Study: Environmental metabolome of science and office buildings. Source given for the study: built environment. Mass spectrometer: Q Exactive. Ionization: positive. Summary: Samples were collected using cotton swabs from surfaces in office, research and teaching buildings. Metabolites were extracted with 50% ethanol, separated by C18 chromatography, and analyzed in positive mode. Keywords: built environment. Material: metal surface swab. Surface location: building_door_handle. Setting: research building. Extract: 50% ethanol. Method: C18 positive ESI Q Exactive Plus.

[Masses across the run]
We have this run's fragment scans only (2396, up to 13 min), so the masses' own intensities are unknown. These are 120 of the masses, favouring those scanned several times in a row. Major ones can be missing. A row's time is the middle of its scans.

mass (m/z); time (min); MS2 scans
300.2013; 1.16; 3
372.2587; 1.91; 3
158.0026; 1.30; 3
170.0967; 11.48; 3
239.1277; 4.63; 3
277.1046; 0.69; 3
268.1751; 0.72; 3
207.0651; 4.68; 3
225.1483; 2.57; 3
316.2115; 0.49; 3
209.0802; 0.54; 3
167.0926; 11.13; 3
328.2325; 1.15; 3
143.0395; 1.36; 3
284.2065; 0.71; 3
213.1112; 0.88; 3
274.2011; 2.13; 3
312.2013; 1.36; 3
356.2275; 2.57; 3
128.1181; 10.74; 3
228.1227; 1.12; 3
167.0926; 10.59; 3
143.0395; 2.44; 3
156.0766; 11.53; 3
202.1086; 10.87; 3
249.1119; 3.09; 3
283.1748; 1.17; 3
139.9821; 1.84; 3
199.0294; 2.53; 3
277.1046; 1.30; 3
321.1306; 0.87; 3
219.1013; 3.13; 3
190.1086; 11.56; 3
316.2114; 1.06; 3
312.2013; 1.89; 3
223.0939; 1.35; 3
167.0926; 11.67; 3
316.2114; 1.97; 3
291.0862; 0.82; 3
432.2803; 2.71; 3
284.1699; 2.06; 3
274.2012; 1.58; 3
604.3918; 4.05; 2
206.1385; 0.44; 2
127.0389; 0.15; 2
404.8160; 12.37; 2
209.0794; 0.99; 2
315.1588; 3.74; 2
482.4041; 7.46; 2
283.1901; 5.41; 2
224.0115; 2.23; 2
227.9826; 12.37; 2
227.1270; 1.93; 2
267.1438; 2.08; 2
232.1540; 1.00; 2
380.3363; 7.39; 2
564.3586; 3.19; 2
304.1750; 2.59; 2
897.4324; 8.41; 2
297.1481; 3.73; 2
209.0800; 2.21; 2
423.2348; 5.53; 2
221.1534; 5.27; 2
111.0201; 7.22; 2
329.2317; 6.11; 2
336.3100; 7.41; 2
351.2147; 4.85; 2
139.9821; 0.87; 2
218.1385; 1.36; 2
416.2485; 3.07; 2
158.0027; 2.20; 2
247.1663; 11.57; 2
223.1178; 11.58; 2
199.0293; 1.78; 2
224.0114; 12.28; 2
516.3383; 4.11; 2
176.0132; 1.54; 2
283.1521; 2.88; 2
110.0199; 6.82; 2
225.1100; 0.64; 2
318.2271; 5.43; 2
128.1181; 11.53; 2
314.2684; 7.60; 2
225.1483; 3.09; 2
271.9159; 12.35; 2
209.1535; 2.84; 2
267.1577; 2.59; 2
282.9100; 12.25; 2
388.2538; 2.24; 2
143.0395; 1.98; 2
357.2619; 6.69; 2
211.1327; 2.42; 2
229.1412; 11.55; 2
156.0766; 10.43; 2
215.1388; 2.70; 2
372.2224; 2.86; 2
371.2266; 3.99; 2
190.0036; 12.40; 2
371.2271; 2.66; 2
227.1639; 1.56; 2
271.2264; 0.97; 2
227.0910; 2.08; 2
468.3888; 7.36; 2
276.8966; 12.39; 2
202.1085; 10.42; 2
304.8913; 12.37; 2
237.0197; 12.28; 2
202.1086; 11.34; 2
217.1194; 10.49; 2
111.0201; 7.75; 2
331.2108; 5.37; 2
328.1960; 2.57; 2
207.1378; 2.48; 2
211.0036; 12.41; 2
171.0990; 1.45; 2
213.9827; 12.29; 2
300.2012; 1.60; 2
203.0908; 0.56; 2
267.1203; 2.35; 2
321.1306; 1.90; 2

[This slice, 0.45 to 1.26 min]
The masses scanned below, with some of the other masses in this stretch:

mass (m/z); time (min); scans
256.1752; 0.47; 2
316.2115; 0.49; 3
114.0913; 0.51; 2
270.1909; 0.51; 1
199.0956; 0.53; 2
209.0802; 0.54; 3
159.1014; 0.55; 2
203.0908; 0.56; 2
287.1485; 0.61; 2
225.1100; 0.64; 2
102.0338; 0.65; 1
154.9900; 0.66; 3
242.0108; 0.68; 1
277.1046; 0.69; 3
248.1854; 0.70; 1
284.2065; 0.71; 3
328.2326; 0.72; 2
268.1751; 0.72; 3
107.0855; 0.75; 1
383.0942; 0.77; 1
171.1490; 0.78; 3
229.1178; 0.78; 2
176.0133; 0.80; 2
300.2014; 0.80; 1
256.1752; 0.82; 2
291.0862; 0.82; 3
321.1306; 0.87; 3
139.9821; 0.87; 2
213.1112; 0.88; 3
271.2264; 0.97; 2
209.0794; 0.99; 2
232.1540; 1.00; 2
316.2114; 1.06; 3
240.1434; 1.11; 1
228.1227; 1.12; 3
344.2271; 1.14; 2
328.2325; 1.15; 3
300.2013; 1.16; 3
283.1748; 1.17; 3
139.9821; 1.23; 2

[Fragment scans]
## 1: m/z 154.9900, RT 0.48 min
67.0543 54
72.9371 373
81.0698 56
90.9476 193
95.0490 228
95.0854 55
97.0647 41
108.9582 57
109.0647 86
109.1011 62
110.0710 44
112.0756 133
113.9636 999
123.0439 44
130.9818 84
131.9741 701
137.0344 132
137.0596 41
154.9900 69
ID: Reads as iron adduct ion (FeC4H7N2O+).

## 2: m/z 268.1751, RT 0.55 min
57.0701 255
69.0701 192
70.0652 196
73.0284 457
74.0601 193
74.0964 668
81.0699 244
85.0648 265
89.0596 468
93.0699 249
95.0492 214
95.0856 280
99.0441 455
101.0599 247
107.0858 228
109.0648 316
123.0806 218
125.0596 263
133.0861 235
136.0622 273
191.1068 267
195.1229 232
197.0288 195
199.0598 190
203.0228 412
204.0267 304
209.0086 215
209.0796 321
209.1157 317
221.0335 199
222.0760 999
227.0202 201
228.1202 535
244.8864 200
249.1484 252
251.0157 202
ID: Best ion formula, uncertain: C11H26NO6+. A better scan would help confirm this.
Peak assignments: 195.1229: C8H19O5+; 125.0596: C7H9O2+; 123.0806: C8H11O+; 109.0648: C7H9O+; 107.0858: C8H11+; 101.0599: C5H9O2+; 99.0441: C5H7O2+; 95.0856: C7H11+; 95.0492: C6H7O+; 93.0699: C7H9+; 89.0596: C4H9O2+; 85.0648: C5H9O+; 81.0699: C6H9+; 73.0284: C3H5O2+; 69.0701: C5H9+; 57.0701: C4H9+

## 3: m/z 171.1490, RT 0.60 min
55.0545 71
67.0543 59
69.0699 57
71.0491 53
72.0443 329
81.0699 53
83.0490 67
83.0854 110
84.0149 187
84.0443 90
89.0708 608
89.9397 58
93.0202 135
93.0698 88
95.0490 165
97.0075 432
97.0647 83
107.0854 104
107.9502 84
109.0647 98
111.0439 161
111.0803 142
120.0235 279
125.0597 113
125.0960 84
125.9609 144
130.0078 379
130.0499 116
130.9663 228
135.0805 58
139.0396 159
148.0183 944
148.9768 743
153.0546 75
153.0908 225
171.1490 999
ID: The ion is C9H19N2O+. A better scan would help confirm this. Some main peaks are unassigned, so the spectrum may be mixed.

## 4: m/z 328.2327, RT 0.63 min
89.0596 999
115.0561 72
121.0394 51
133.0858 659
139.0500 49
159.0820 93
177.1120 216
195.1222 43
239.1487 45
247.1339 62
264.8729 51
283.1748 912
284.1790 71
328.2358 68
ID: Tentatively CCOCCOCCOCCOCCOCCOCCO (C14H30O7, [M+NH4]+). Likely class: Organooxygen compounds.
Chance of each structure for C14H30O7 [M+NH4]+: CCOCCOCCOCCOCCOCCOCCO, p=61%; something else, p=39%
Peak assignments: 328.2358: precursor; 283.1748: C12H27O7+; 239.1487: C10H23O6+; 195.1222: C8H19O5+; 89.0596: C4H9O2+

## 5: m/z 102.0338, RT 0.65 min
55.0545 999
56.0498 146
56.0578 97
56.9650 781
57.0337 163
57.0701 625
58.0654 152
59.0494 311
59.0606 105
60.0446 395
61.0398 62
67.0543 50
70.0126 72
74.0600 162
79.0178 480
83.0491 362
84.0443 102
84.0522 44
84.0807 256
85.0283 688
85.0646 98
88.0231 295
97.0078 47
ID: No annotation.

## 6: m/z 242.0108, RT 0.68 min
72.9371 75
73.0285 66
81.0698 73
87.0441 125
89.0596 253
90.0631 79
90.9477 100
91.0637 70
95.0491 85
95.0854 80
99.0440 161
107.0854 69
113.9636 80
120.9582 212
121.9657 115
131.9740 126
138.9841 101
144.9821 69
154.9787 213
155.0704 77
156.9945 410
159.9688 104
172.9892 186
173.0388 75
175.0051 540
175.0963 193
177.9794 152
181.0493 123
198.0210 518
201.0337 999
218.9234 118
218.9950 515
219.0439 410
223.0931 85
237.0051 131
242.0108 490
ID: Reads as iron adduct ion (FeC8H12NO4+).

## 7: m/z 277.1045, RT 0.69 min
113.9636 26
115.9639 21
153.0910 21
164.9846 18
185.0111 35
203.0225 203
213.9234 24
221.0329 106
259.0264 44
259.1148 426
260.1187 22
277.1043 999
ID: Best ion formula, uncertain: C10H22KO6+. Another ion of the same compound would help confirm this.

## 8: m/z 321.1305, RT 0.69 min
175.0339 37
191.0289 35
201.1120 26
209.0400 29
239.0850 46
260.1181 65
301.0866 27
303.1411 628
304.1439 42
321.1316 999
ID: Best ion formula, uncertain: C15H22NaO6+. A better scan would help confirm this.

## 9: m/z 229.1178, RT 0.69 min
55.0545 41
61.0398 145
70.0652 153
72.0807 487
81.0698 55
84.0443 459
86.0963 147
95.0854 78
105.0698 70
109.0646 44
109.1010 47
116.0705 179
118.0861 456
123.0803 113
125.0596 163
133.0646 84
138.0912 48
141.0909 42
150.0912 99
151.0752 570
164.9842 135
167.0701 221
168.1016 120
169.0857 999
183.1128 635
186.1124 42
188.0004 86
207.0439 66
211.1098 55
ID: Tentatively Pyroglutamylvaline, CC(C)C(NC(=O)C1CCC(=O)N1)C(=O)O or a related isomer (C10H16N2O4, [M+H]+). Likely class: Carboxylic acids and derivatives.
Peak assignments: 186.1124: C9H16NO3+; 183.1128: C9H15N2O2+; 169.0857: C9H13O3+; 168.1016: C9H14NO2+; 167.0701: C9H11O3+; 151.0752: C9H11O2+; 150.0912: C9H12NO+; 141.0909: C8H13O2+; 138.0912: C8H12NO+; 133.0646: C9H9O+; 125.0596: C7H9O2+; 123.0803: C8H11O+; 118.0861: C5H12NO2+; 116.0705: C5H10NO2+; 109.1010: C8H13+; 109.0646: C7H9O+; 105.0698: C8H9+; 95.0854: C7H11+; 86.0963: C5H12N+; 84.0443: C4H6NO+; 81.0698: C6H9+; 72.0807: C4H10N+; 70.0652: C4H8N+; 55.0545: C4H7+

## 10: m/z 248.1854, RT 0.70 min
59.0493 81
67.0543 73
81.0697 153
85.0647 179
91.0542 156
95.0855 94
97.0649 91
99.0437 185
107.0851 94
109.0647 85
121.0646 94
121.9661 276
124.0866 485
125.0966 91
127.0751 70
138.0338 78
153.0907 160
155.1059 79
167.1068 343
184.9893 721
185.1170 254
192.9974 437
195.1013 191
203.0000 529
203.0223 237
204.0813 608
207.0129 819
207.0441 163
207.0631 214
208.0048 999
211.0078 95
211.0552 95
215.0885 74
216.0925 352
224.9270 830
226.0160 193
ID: Best ion formula, uncertain: C12H26NO4+. Some main peaks are unassigned, so the spectrum may be mixed.

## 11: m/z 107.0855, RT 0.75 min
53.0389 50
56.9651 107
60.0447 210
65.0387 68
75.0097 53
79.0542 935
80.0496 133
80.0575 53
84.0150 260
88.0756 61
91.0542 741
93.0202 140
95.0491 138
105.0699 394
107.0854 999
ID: Best ion formula, uncertain: C8H11+. This spectrum alone may not be enough to confirm it.
Chance of each structure for C8H12O [M+H-H2O]+: 2,5-dimethylcyclohexa-2,4-dien-1-ol, CC1=CC=C(C)C(O)C1, p=5%; 1,5-dimethylcyclohexa-2,4-dien-1-ol, CC1=CC=CC(C)(O)C1, p=4%; 1,4-dimethylcyclohexa-2,4-dien-1-ol, CC1=CCC(C)(O)C=C1, p=4%; something else, p=87%
Peak assignments: 107.0854: precursor; 91.0542: C7H7+; 79.0542: C6H7+; 65.0387: C5H5+; 53.0389: C4H5+

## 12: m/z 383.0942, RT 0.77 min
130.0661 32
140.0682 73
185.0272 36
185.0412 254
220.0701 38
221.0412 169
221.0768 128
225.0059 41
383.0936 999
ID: C15H20NaO10+; most likely C15H20O10 as [M+Na]+. No structure assigned.
Chance of each structure for C15H20O10 [M+Na]+: Benzoic acid + 1O, 2MeO, O-Hex, COc1cc(C(=O)OC2OC(CO)C(O)C(O)C2O)cc(OC)c1O, p=10%; Glucosyringic acid, COc1cc(C(=O)O)cc(OC)c1OC1OC(CO)C(O)C(O)C1O, p=8%; something else, p=82%
Peak assignments: 383.0936: precursor; 221.0412: C9H10NaO5+; 220.0701: C10H13NaO4+•; 185.0412: C6H10NaO5+

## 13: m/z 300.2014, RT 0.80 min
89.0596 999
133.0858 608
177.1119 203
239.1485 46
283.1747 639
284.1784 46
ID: Best structure, with high confidence: Hexaethylene glycol, OCCOCCOCCOCCOCCOCCO (C12H26O7, [M+NH4]+). Likely class: Organooxygen compounds.
Chance of each structure for C12H26O7 [M+NH4]+: Hexaethylene glycol, OCCOCCOCCOCCOCCOCCO, p=95%; something else, p=5%
Peak assignments: 283.1747: C12H27O7+; 239.1485: C10H23O6+; 89.0596: C4H9O2+

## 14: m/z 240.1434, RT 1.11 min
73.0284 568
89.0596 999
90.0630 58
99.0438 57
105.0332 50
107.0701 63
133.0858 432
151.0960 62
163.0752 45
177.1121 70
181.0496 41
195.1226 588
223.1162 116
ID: Likely 2-[2-[2-(2-hydroxyethoxy)ethoxy]ethoxy]ethyl formate, O=COCCOCCOCCOCCO (C9H18O6, [M+NH4]+). Likely class: Carboxylic acids and derivatives.
Chance of each structure for C9H18O6 [M+NH4]+: 2-[2-[2-(2-hydroxyethoxy)ethoxy]ethoxy]ethyl formate, O=COCCOCCOCCOCCO, p=73%; something else, p=27%
Peak assignments: 195.1226: C8H19O5+; 151.0960: C6H15O4+; 107.0701: C4H11O3+; 105.0332: C7H5O+; 99.0438: C5H7O2+; 89.0596: C4H9O2+; 73.0284: C3H5O2+

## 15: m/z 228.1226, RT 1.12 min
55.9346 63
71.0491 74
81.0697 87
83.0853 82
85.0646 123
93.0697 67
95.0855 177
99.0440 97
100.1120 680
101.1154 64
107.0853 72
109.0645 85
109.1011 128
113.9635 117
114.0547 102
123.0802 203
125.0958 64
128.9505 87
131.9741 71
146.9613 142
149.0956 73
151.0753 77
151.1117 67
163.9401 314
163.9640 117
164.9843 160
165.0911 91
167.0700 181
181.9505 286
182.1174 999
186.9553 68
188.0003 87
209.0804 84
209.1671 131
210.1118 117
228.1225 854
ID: The ion is C11H18NO4+.
Peak assignments: 228.1225: precursor; 210.1118: C11H16NO3+; 182.1174: C10H16NO2+; 167.0700: C9H11O3+; 165.0911: C10H13O2+; 151.1117: C10H15O+; 151.0753: C9H11O2+; 149.0956: C10H13O+; 125.0958: C8H13O+; 123.0802: C8H11O+; 114.0547: C5H8NO2+; 109.1011: C8H13+; 109.0645: C7H9O+; 107.0853: C8H11+; 100.1120: C6H14N+; 99.0440: C5H7O2+; 95.0855: C7H11+; 93.0697: C7H9+; 85.0646: C5H9O+; 83.0853: C6H11+; 81.0697: C6H9+; 71.0491: C4H7O+

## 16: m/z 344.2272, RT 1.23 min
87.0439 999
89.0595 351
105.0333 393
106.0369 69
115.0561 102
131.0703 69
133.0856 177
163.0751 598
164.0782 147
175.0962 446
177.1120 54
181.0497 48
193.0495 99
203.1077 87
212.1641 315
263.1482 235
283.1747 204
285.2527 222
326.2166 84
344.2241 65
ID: The ion is C14H34NO8+.
Peak assignments: 344.2241: precursor; 326.2166: C14H32NO7+; 283.1747: C12H27O7+; 263.1482: C12H23O6+; 212.1641: C12H22NO2+; 175.0962: C8H15O4+; 163.0751: C10H11O2+; 131.0703: C6H11O3+; 105.0333: C7H5O+; 89.0595: C4H9O2+; 87.0439: C4H7O2+

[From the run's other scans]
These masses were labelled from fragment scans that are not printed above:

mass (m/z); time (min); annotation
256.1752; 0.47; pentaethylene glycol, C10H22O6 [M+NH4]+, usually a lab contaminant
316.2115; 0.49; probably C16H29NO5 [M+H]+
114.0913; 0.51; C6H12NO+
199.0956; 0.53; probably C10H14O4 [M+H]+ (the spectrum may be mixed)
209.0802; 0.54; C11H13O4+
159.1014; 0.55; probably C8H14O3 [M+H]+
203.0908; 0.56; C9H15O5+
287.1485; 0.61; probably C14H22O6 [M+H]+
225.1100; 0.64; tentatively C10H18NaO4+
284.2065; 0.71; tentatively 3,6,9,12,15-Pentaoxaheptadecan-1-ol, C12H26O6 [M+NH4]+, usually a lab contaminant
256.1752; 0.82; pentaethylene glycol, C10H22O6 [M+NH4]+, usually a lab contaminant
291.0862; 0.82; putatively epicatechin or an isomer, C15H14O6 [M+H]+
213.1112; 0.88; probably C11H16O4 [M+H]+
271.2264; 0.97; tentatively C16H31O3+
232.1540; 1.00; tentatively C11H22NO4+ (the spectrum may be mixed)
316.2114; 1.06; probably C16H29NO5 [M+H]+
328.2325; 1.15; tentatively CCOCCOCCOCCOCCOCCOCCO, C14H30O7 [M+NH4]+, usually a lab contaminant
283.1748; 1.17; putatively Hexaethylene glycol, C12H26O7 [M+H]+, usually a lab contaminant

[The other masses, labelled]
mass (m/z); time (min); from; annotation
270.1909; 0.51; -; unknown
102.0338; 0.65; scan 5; unknown
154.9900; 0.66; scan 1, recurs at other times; probably an iron adduct ion (perhaps background, or a peak's tail)
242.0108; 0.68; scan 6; probably an iron adduct ion
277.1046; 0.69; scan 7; tentatively C10H22KO6+
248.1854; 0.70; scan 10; tentatively C12H26NO4+ (the spectrum may be mixed)
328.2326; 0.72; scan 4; tentatively CCOCCOCCOCCOCCOCCOCCO, C14H30O7 [M+NH4]+, usually a lab contaminant
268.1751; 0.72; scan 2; tentatively C11H26NO6+
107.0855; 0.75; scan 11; tentatively C8H11+
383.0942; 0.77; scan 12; probably C15H20O10 [M+Na]+
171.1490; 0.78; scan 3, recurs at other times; probably C9H19N2O+ (the spectrum may be mixed) (perhaps background, or a peak's tail)
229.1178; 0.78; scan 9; tentatively Pyroglutamylvaline or an isomer, C10H16N2O4 [M+H]+
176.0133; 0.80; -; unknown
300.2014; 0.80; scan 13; Hexaethylene glycol, C12H26O7 [M+NH4]+, usually a lab contaminant
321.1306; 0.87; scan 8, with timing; tentatively C15H22NaO6+, though it may just be [M+K]+ of the molecule that gives 300.2014 (Hexaethylene glycol), usually a lab contaminant
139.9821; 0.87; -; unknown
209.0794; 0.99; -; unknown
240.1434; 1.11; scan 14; likely 2-[2-[2-(2-hydroxyethoxy)ethoxy]ethoxy]ethyl formate, C9H18O6 [M+NH4]+, usually a lab contaminant
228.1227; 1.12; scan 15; C11H18NO4+
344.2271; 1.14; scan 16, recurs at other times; C14H34NO8+ (perhaps background, or a peak's tail)
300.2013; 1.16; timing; probably [M+NH4]+ of the molecule that gives 283.1748 (putatively Hexaethylene glycol), usually a lab contaminant
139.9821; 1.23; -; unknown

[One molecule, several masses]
- At 1.17 min, 2 masses probably come from one molecule, putatively Hexaethylene glycol (C12H26O7), usually a lab contaminant: 283.1748 [M+H]+ and 300.2013 [M+NH4]+.